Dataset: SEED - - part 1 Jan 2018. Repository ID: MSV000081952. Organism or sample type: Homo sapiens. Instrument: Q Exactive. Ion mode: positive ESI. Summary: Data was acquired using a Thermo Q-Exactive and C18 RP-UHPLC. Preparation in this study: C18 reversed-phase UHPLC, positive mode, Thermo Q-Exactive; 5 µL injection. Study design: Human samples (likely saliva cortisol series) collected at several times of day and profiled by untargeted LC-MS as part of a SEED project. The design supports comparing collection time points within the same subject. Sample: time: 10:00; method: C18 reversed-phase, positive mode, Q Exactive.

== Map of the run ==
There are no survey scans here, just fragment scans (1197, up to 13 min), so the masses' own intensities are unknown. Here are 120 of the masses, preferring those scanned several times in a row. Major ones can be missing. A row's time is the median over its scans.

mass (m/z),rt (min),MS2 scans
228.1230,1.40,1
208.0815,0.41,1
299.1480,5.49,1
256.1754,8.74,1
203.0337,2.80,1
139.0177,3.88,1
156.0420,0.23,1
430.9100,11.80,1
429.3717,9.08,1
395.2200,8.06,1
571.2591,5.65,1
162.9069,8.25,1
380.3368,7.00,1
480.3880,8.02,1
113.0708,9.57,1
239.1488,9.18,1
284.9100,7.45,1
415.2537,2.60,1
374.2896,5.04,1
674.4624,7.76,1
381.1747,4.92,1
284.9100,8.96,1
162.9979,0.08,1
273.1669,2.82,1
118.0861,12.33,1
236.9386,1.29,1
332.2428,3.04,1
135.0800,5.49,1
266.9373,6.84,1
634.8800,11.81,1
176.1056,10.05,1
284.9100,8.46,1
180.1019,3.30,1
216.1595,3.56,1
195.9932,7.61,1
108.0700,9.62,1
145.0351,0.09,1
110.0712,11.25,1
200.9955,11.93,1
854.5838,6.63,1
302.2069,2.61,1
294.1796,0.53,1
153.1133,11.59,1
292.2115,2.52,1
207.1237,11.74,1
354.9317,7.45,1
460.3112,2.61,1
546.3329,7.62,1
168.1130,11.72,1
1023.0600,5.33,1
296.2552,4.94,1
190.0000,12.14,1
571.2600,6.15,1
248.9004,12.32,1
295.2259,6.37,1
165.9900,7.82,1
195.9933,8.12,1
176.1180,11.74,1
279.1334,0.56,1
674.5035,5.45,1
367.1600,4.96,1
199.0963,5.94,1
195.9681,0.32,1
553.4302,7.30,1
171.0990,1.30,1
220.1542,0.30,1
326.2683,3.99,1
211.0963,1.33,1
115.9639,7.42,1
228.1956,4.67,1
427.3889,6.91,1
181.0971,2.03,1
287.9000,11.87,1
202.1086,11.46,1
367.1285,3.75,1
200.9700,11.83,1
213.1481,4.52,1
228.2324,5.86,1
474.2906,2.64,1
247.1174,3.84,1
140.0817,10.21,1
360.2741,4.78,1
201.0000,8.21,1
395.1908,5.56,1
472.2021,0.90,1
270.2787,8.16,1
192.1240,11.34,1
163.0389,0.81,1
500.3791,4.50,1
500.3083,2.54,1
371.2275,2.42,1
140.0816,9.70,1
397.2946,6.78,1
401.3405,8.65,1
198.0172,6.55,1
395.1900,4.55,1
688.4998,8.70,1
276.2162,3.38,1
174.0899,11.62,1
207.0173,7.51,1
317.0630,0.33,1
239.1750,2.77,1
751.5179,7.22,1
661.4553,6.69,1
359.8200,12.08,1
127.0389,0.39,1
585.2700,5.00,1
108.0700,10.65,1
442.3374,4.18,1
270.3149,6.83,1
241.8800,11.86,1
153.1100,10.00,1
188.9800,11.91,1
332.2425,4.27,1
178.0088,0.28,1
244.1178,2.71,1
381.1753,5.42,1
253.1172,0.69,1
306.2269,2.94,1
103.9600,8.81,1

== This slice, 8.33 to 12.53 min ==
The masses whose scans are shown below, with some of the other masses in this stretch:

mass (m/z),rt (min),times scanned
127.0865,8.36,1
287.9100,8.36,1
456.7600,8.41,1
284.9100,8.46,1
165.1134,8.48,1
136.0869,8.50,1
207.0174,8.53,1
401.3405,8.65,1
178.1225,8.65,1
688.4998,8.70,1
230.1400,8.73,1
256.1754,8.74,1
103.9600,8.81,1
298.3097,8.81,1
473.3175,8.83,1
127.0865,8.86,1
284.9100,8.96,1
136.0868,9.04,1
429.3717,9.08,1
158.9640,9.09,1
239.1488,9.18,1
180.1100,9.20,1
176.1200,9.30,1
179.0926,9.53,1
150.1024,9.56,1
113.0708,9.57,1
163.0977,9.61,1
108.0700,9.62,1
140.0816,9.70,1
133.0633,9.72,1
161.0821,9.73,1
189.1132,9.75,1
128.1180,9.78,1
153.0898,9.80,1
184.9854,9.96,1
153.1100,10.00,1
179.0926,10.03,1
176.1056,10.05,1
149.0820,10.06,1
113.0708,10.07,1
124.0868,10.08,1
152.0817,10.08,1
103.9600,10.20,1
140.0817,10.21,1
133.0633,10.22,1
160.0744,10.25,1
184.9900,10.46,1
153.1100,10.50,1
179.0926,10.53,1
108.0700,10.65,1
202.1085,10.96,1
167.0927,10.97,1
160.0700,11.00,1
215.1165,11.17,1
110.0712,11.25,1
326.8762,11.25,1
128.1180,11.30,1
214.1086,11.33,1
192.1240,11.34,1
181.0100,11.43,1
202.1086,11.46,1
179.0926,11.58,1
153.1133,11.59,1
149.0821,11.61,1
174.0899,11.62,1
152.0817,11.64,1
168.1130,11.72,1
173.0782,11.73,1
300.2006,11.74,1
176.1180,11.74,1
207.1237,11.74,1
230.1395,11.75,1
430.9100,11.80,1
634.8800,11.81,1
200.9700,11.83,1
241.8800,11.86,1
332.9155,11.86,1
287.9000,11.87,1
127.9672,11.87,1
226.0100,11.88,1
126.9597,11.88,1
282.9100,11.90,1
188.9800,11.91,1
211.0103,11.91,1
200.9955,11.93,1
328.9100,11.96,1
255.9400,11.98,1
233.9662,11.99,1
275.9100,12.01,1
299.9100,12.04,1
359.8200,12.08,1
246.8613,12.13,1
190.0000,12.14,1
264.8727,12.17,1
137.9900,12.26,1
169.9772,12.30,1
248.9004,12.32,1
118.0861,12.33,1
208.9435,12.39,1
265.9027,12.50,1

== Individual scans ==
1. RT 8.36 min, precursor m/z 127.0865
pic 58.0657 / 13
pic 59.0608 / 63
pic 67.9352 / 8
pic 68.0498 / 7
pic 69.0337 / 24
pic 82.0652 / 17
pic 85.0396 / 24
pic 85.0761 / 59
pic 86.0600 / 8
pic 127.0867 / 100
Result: Composition C6H11N2O+; not identified further.
Fragment ions:
  58.0657 C3H8N+ (C3H3NO lost)
  59.0608 C2H7N2+ (C4H4O lost)
  68.0498 C4H6N+ (C2H5NO lost)
  69.0337 C4H5O+ (C2H6N2 lost)
  82.0652 C5H8N+ (CH3NO lost)
  85.0396 C3H5N2O+ (C3H6 lost)
  85.0761 C4H9N2+ (C2H2O lost)
  86.0600 C4H8NO+ (C2H3N lost)
  127.0867 C6H11N2O+ precursor

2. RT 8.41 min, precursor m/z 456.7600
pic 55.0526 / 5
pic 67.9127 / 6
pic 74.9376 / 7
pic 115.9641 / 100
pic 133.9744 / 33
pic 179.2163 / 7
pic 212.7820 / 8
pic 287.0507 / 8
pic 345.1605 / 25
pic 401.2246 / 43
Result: Reads as inorganic or metal-containing ion.

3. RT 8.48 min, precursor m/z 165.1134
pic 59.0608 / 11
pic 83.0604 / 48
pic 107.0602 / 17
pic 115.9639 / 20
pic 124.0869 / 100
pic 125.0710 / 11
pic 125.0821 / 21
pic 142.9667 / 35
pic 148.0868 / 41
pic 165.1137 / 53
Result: Composition C8H13N4+; not identified further.
Fragment ions:
  59.0608 C2H7N2+
  83.0604 C4H7N2+ (C4H6N2 lost)
  107.0602 C6H7N2+ (C2H6N2 lost)
  124.0869 C6H10N3+ (C2H3N lost)
  125.0821 C5H9N4+ (C3H4 lost)
  148.0868 C8H10N3+ (NH3 lost)
  165.1137 C8H13N4+ precursor

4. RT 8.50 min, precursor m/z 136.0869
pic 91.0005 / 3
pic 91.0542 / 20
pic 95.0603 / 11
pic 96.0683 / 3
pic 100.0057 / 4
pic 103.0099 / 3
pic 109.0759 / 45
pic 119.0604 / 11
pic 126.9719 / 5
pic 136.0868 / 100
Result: Composition C7H10N3+; not identified further.
Fragment ions:
  95.0603 C5H7N2+ (C2H3N lost)
  109.0759 C6H9N2+ (HCN lost)
  119.0604 C7H7N2+ (NH3 lost)
  136.0868 C7H10N3+ precursor

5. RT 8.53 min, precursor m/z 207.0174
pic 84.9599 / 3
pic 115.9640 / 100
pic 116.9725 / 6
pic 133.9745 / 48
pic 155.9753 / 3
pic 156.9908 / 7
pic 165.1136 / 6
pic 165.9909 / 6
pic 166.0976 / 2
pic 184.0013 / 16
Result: Reads as inorganic or metal-containing ion. This scan alone may not settle the call.

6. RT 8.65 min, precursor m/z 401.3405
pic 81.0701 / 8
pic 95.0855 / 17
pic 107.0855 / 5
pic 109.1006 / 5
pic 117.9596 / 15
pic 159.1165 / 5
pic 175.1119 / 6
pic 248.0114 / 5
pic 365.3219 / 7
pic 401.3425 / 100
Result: Likely formula C27H44O2 ([M+H]+, ion C27H45O2+).
Fragment ions:
  81.0701 C6H9+
  95.0855 C7H11+
  107.0855 C8H11+
  109.1006 C8H13+
  159.1165 C12H15+
  175.1119 C12H15O+
  401.3425 C27H45O2+ precursor
Structure candidates for C27H44O2 [M+H]+, most likely first:
  Calcidiol, C=C1CCC(O)CC1=CC=C1CCCC2(C)C1CCC2C(C)CCCC(C)(C)O, p=29%
  Gefarnate, CC(C)=CCCC(C)=CCCC(C)=CCCC(=O)OCC=C(C)CCC=C(C)C, p=13%
  7-Oxocholesterol, CC(C)CCCC(C)C1CCC2C3C(=O)C=C4CC(O)CCC4(C)C3CCC12C, p=9%
  CC(C)CCCC(C)C1CCC2C3CC=C4CC(O)CC(=O)C4(C)C3CCC12C, p=8%
  CC(C)CCCC(C)C1CCC2C3C(=O)C=C4CCCC(O)C4(C)C3CCC12C, p=4%
  something else, p=37%

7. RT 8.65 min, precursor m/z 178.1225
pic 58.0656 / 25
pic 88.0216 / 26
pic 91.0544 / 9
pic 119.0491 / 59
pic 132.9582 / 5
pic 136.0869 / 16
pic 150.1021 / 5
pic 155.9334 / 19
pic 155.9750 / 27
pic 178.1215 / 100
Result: Composition C11H16NO+; not identified further.
Fragment ions:
  58.0656 C3H8N+
  91.0544 C7H7+ (C4H9NO lost)
  119.0491 C8H7O+ (C3H9N lost)
  178.1215 C11H16NO+ precursor
Structure candidates for C11H16NO [M]+, most likely first:
  trimethyl(phenacyl)azanium, C[N+](C)(C)CC(=O)c1ccccc1, p=40%
  (2-formylphenyl)methyl-trimethylazanium, C[N+](C)(C)Cc1ccccc1C=O, p=14%
  (3-formylphenyl)methyl-trimethylazanium, C[N+](C)(C)Cc1cccc(C=O)c1, p=10%
  (4-formylphenyl)methyl-trimethylazanium, C[N+](C)(C)Cc1ccc(C=O)cc1, p=3%
  something else, p=33%

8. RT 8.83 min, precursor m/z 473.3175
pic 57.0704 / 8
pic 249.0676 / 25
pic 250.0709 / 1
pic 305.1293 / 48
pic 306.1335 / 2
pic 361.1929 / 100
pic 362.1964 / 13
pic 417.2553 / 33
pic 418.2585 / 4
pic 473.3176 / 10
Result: Likely formula C29H45O3P ([M+H]+, ion C29H46O3P+).
Fragment ions:
  57.0704 C4H9+
  249.0676 C13H14O3P+
  305.1293 C17H22O3P+
  361.1929 C21H30O3P+
  417.2553 C25H38O3P+ (C4H8 lost)
  473.3176 C29H46O3P+ precursor
Structure candidates for C29H45O3P [M+H]+, most likely first:
  CC(C)(C)c1ccc(OP(C)(=O)Oc2ccc(C(C)(C)C)cc2C(C)(C)C)c(C(C)(C)C)c1, p=25%
  bis(2,4-ditert-butylphenyl) methyl phosphite, COP(Oc1ccc(C(C)(C)C)cc1C(C)(C)C)Oc1ccc(C(C)(C)C)cc1C(C)(C)C, p=14%
  Cc1cc(C(C)(C)C)c(OP(O)Oc2ccc(C(C)(C)C)cc2C(C)(C)C)c(C(C)(C)C)c1, p=11%
  something else, p=50%

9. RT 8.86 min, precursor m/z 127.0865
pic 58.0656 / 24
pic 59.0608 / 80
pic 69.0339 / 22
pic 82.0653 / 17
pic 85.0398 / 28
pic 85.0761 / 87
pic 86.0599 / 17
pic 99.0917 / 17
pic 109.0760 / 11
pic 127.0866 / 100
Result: Composition C6H11N2O+; not identified further.
Fragment ions:
  58.0656 C3H8N+ (C3H3NO lost)
  59.0608 C2H7N2+ (C4H4O lost)
  69.0339 C4H5O+ (C2H6N2 lost)
  82.0653 C5H8N+ (CH3NO lost)
  85.0398 C3H5N2O+ (C3H6 lost)
  85.0761 C4H9N2+ (C2H2O lost)
  86.0599 C4H8NO+ (C2H3N lost)
  99.0917 C5H11N2+ (CO lost)
  109.0760 C6H9N2+ (H2O lost)
  127.0866 C6H11N2O+ precursor

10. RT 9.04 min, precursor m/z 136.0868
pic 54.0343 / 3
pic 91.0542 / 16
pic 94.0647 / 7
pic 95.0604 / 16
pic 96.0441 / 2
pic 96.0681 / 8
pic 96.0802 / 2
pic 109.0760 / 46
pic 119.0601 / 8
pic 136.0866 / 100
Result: Composition C7H10N3+; not identified further.
Fragment ions:
  54.0343 C3H4N+ (C4H6N2 lost)
  94.0647 C6H8N+ (CH2N2 lost)
  95.0604 C5H7N2+ (C2H3N lost)
  96.0802 C6H10N+ (CN2 lost)
  109.0760 C6H9N2+ (HCN lost)
  119.0601 C7H7N2+ (NH3 lost)
  136.0866 C7H10N3+ precursor

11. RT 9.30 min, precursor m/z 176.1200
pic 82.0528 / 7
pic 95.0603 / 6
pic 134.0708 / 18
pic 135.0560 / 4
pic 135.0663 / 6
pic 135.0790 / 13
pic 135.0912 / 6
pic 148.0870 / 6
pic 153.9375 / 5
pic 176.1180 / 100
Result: Composition C10H14N3+; not identified further.
Fragment ions:
  95.0603 C5H7N2+ (C5H7N lost)
  134.0708 C7H8N3+ (C3H6 lost)
  135.0790 C7H9N3+•
  135.0912 C8H11N2+ (C2H3N lost)
  148.0870 C8H10N3+ (C2H4 lost)
  176.1180 C10H14N3+ precursor

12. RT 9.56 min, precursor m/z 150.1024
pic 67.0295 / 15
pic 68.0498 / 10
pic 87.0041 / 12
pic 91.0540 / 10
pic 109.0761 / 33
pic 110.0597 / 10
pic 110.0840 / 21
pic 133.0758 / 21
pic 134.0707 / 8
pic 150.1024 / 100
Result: Composition C8H12N3+; not identified further.
Fragment ions:
  67.0295 C3H3N2+ (C5H9N lost)
  68.0498 C4H6N+ (C4H6N2 lost)
  91.0540 C7H7+ (CH5N3 lost)
  109.0761 C6H9N2+ (C2H3N lost)
  133.0758 C8H9N2+ (NH3 lost)
  134.0707 C7H8N3+ (CH4 lost)
  150.1024 C8H12N3+ precursor

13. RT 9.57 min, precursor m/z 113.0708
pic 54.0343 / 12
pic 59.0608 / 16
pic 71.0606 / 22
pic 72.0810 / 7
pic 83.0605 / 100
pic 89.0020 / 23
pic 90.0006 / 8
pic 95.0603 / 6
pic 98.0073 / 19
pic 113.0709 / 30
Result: Composition C5H9N2O+; not identified further.
Fragment ions:
  54.0343 C3H4N+ (C2H5NO lost)
  59.0608 C2H7N2+ (C3H2O lost)
  71.0606 C3H7N2+ (C2H2O lost)
  83.0605 C4H7N2+ (CH2O lost)
  95.0603 C5H7N2+ (H2O lost)
  113.0709 C5H9N2O+ precursor
Structure candidates for C5H8N2O [M+H]+, most likely first:
  2H-pyrimidin-1-ylmethanol, OCN1C=CC=NC1, p=23%
  N#CCCN1COC1 (in silico), p=3%
  something else, p=74%

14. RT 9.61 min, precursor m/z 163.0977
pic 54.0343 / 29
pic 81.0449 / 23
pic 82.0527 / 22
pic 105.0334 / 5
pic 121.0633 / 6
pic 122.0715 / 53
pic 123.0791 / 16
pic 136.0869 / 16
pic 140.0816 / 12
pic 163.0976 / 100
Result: Composition C8H11N4+; not identified further.
Fragment ions:
  54.0343 C3H4N+
  81.0449 C4H5N2+ (C4H6N2 lost)
  121.0633 C6H7N3+•
  122.0715 C6H8N3+ (C2H3N lost)
  123.0791 C6H9N3+•
  136.0869 C7H10N3+ (HCN lost)
  163.0976 C8H11N4+ precursor

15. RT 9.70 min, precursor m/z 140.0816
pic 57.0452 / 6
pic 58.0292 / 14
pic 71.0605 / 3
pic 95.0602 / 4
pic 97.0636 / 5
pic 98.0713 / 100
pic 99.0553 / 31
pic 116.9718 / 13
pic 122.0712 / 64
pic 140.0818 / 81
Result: Composition C6H10N3O+; not identified further. Likely class: Organonitrogen compounds.
Fragment ions:
  57.0452 C2H5N2+ (C4H5NO lost)
  58.0292 C2H4NO+ (C4H6N2 lost)
  98.0713 C4H8N3+ (C2H2O lost)
  99.0553 C4H7N2O+ (C2H3N lost)
  122.0712 C6H8N3+ (H2O lost)
  140.0818 C6H10N3O+ precursor

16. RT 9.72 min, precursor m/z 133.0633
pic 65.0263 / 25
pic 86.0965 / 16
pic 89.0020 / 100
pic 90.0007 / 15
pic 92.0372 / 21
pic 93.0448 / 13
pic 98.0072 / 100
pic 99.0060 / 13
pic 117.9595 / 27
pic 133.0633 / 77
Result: Low-mass fragments fit 93.0448 C5H5N2+.

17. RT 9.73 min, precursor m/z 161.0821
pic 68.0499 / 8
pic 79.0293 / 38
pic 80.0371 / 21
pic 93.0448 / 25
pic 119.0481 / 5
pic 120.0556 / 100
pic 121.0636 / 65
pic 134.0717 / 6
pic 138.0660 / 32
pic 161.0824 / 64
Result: Composition C8H9N4+; not identified further.
Fragment ions:
  68.0499 C4H6N+ (C4H3N3 lost)
  79.0293 C4H3N2+ (C4H6N2 lost)
  80.0371 C4H4N2+•
  93.0448 C5H5N2+ (C3H4N2 lost)
  120.0556 C6H6N3+ (C2H3N lost)
  121.0636 C6H7N3+•
  134.0717 C7H8N3+ (HCN lost)
  161.0824 C8H9N4+ precursor

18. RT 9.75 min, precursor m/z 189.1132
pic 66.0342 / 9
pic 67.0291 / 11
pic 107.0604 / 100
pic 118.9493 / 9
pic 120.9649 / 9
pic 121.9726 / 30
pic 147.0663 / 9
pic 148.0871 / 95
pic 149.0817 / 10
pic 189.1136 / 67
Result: Composition C10H13N4+; not identified further.
Fragment ions:
  66.0342 C4H4N+
  67.0291 C3H3N2+
  107.0604 C6H7N2+ (C4H6N2 lost)
  147.0663 C7H7N4+ (C3H6 lost)
  148.0871 C8H10N3+ (C2H3N lost)
  149.0817 C7H9N4+ (C3H4 lost)
  189.1136 C10H13N4+ precursor

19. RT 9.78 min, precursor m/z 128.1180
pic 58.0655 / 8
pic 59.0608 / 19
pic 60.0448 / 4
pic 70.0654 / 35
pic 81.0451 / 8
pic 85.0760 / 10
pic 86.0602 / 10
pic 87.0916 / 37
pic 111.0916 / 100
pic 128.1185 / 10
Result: Composition C6H14N3+; not identified further.
Fragment ions:
  58.0655 C3H8N+ (C3H6N2 lost)
  59.0608 C2H7N2+ (C4H7N lost)
  70.0654 C4H8N+ (C2H6N2 lost)
  85.0760 C4H9N2+ (C2H5N lost)
  87.0916 C4H11N2+ (C2H3N lost)
  111.0916 C6H11N2+ (NH3 lost)
  128.1185 C6H14N3+ precursor

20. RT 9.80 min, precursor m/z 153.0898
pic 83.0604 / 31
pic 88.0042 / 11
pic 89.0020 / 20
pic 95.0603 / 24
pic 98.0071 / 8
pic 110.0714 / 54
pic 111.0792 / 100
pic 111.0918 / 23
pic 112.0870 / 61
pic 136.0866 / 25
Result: Mass differences fit C2H2O to 111.0792. Low-mass fragments fit 136.0866 C7H10N3+, 112.0870 C5H10N3+, 111.0918 C6H11N2+, 110.0714 C5H8N3+, 95.0603 C5H7N2+, 83.0604 C4H7N2+.

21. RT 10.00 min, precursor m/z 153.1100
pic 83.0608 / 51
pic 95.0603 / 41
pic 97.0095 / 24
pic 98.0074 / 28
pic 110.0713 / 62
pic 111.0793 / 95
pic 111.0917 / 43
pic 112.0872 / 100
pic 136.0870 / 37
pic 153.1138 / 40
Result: No confident match or formula.

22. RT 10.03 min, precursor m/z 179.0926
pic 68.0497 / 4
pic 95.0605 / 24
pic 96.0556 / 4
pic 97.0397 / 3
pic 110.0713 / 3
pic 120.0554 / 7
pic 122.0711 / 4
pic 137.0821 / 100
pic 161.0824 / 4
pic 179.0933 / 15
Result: Composition C8H11N4O+; not identified further.
Fragment ions:
  68.0497 C4H6N+
  95.0605 C5H7N2+ (C3H4N2O lost)
  120.0554 C6H6N3+ (C2H5NO lost)
  137.0821 C6H9N4+ (C2H2O lost)
  179.0933 C8H11N4O+ precursor

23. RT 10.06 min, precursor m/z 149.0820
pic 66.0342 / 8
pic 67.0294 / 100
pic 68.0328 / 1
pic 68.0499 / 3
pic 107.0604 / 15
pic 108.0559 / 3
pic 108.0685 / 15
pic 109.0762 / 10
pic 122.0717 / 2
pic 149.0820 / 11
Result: Composition C7H9N4+; not identified further.
Fragment ions:
  66.0342 C4H4N+ (C3H5N3 lost)
  67.0294 C3H3N2+ (C4H6N2 lost)
  107.0604 C6H7N2+ (CH2N2 lost)
  108.0685 C6H8N2+•
  109.0762 C6H9N2+ (CN2 lost)
  149.0820 C7H9N4+ precursor

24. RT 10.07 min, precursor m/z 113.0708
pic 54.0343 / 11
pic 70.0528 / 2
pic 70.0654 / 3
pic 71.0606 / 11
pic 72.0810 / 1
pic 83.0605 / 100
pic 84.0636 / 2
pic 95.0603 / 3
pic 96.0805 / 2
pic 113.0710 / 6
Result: Composition C5H9N2O+; not identified further.
Fragment ions:
  54.0343 C3H4N+ (C2H5NO lost)
  71.0606 C3H7N2+ (C2H2O lost)
  83.0605 C4H7N2+ (CH2O lost)
  113.0710 C5H9N2O+ precursor
Structure candidates for C5H8N2O [M+H]+, most likely first:
  2H-pyrimidin-1-ylmethanol, OCN1C=CC=NC1, p=24%
  N#CCCN1COC1 (in silico), p=3%
  something else, p=73%

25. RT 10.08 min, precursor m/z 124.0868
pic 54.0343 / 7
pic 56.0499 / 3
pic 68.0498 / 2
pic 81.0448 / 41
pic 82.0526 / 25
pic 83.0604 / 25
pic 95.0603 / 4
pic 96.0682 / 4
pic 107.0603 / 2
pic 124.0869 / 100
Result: Composition C6H10N3+; not identified further.
Fragment ions:
  54.0343 C3H4N+ (C3H6N2 lost)
  56.0499 C3H6N+ (C3H4N2 lost)
  68.0498 C4H6N+ (C2H4N2 lost)
  81.0448 C4H5N2+ (C2H5N lost)
  83.0604 C4H7N2+ (C2H3N lost)
  95.0603 C5H7N2+ (CH3N lost)
  107.0603 C6H7N2+ (NH3 lost)
  124.0869 C6H10N3+ precursor

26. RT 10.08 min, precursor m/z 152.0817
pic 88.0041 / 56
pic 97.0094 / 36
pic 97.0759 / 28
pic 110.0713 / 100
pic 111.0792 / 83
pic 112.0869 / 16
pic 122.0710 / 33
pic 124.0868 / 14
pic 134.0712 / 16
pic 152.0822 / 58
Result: Composition C7H10N3O+; not identified further.
Fragment ions:
  97.0759 C5H9N2+ (C2HNO lost)
  110.0713 C5H8N3+ (C2H2O lost)
  122.0710 C6H8N3+ (CH2O lost)
  124.0868 C6H10N3+ (CO lost)
  134.0712 C7H8N3+ (H2O lost)
  152.0822 C7H10N3O+ precursor

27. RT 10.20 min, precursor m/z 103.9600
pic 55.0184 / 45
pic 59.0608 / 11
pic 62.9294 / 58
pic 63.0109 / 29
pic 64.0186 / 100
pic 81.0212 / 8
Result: Unassigned.

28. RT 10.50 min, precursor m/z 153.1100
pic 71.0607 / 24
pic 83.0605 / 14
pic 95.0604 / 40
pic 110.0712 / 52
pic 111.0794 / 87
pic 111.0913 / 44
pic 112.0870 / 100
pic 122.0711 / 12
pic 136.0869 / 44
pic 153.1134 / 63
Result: Low-mass fragments fit 71.0607 C3H7N2+.

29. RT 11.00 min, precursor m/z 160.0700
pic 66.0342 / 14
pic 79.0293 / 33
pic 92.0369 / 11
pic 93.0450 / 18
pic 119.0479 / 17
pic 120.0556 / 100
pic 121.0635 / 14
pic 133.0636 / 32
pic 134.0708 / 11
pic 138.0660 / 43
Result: Not annotated.

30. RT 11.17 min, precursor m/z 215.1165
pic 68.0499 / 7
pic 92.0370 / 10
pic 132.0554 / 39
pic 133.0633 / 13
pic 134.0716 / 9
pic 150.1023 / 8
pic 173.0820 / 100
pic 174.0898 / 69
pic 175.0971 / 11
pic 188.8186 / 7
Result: Low-mass fragments fit 173.0820 C9H9N4+, 68.0499 C4H6N+.

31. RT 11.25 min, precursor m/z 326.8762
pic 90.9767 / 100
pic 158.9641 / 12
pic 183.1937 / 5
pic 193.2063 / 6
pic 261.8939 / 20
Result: Probably not a sample metabolite as such: salt cluster ion, C2H6O6Cl2Na4K+.

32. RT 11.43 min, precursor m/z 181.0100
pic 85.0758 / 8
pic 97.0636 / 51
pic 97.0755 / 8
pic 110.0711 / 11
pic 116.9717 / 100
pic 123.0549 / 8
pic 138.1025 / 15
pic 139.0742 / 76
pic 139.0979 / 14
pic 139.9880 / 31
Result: No annotation.

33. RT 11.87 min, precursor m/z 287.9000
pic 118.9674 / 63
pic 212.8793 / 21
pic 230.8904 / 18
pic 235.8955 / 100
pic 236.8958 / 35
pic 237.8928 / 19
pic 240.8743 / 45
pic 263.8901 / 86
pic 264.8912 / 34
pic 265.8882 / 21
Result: Reads as inorganic or metal-containing ion.

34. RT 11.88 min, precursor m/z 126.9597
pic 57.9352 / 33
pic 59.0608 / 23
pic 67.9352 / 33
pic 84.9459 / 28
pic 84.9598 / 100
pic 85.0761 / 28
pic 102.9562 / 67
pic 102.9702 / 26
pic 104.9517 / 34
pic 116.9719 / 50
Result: Reads as inorganic or metal-containing ion.

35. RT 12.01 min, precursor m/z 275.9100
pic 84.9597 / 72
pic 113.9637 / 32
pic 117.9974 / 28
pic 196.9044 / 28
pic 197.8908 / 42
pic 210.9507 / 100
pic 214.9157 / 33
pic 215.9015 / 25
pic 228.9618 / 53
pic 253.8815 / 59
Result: Reads as inorganic or metal-containing ion.

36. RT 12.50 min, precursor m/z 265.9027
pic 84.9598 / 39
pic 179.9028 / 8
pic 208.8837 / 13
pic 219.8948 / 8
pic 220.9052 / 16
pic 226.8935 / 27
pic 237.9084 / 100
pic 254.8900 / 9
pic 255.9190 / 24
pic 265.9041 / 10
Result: Reads as inorganic or metal-containing ion.

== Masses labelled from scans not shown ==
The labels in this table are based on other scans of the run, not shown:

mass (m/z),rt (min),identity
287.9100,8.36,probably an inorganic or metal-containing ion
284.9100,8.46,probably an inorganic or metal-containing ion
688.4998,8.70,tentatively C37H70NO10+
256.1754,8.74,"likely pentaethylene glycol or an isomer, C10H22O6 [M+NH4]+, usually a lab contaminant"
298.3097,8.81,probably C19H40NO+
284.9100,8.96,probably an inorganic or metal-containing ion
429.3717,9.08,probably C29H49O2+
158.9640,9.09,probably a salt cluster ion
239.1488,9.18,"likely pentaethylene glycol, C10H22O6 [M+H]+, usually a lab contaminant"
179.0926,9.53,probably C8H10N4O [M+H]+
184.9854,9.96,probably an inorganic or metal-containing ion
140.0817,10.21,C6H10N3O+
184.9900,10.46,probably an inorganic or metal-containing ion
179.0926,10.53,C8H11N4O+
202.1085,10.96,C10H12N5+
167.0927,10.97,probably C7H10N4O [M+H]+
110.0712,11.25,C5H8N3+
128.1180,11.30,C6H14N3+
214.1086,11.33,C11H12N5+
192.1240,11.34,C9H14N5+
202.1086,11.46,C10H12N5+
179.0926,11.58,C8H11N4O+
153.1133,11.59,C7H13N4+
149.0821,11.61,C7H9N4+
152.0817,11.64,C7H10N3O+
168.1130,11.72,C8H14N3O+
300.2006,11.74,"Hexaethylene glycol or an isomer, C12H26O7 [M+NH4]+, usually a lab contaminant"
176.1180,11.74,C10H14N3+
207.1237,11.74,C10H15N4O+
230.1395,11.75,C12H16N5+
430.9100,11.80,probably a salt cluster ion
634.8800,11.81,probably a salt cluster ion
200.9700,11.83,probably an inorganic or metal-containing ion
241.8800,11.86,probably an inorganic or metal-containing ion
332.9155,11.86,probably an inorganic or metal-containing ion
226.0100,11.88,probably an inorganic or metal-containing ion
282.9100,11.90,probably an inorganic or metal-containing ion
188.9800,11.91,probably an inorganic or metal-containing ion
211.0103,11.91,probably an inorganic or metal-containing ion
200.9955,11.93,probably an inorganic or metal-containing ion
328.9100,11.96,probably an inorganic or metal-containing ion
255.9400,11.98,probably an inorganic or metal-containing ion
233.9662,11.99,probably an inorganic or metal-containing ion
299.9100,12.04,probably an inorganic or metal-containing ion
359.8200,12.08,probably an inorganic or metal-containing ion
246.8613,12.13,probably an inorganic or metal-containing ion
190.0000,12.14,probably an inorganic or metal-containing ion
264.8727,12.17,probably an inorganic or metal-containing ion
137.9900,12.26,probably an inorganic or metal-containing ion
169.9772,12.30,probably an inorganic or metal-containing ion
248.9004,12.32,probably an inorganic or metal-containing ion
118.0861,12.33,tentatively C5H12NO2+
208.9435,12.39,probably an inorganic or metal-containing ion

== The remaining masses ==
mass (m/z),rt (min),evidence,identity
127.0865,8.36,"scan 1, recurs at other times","C6H11N2O+ (perhaps background, or a peak's tail)"
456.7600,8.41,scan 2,probably an inorganic or metal-containing ion
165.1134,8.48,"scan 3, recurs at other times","C8H13N4+ (perhaps background, or a peak's tail)"
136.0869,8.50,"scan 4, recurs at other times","C7H10N3+ (perhaps background, or a peak's tail)"
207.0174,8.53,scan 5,probably an inorganic or metal-containing ion
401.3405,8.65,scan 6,probably C27H44O2 [M+H]+
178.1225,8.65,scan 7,C11H16NO+
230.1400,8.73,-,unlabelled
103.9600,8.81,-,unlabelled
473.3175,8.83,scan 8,probably C29H45O3P [M+H]+
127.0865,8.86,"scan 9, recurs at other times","C6H11N2O+ (perhaps background, or a peak's tail)"
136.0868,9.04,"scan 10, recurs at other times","C7H10N3+ (perhaps background, or a peak's tail)"
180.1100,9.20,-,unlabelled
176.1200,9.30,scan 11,C10H14N3+
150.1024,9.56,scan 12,C8H12N3+
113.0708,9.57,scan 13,C5H9N2O+
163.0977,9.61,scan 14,C8H11N4+
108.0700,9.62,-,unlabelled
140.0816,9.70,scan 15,C6H10N3O+
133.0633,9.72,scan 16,unlabelled
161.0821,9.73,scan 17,C8H9N4+
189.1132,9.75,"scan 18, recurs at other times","C10H13N4+ (perhaps background, or a peak's tail)"
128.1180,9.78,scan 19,C6H14N3+
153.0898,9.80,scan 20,unlabelled
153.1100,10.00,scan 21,unlabelled
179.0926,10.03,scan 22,C8H11N4O+
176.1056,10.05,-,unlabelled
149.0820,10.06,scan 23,C7H9N4+
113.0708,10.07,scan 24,C5H9N2O+
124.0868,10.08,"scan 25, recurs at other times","C6H10N3+ (perhaps background, or a peak's tail)"
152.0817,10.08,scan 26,C7H10N3O+
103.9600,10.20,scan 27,unlabelled
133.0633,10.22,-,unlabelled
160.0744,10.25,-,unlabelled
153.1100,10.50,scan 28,unlabelled
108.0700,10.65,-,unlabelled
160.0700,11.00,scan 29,unlabelled
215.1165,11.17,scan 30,unlabelled
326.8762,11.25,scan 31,probably a salt cluster ion
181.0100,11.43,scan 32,unlabelled
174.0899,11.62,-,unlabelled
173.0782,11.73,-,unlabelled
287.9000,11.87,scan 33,probably an inorganic or metal-containing ion
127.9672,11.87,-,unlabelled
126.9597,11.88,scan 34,probably an inorganic or metal-containing ion
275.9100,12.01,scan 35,probably an inorganic or metal-containing ion
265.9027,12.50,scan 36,probably an inorganic or metal-containing ion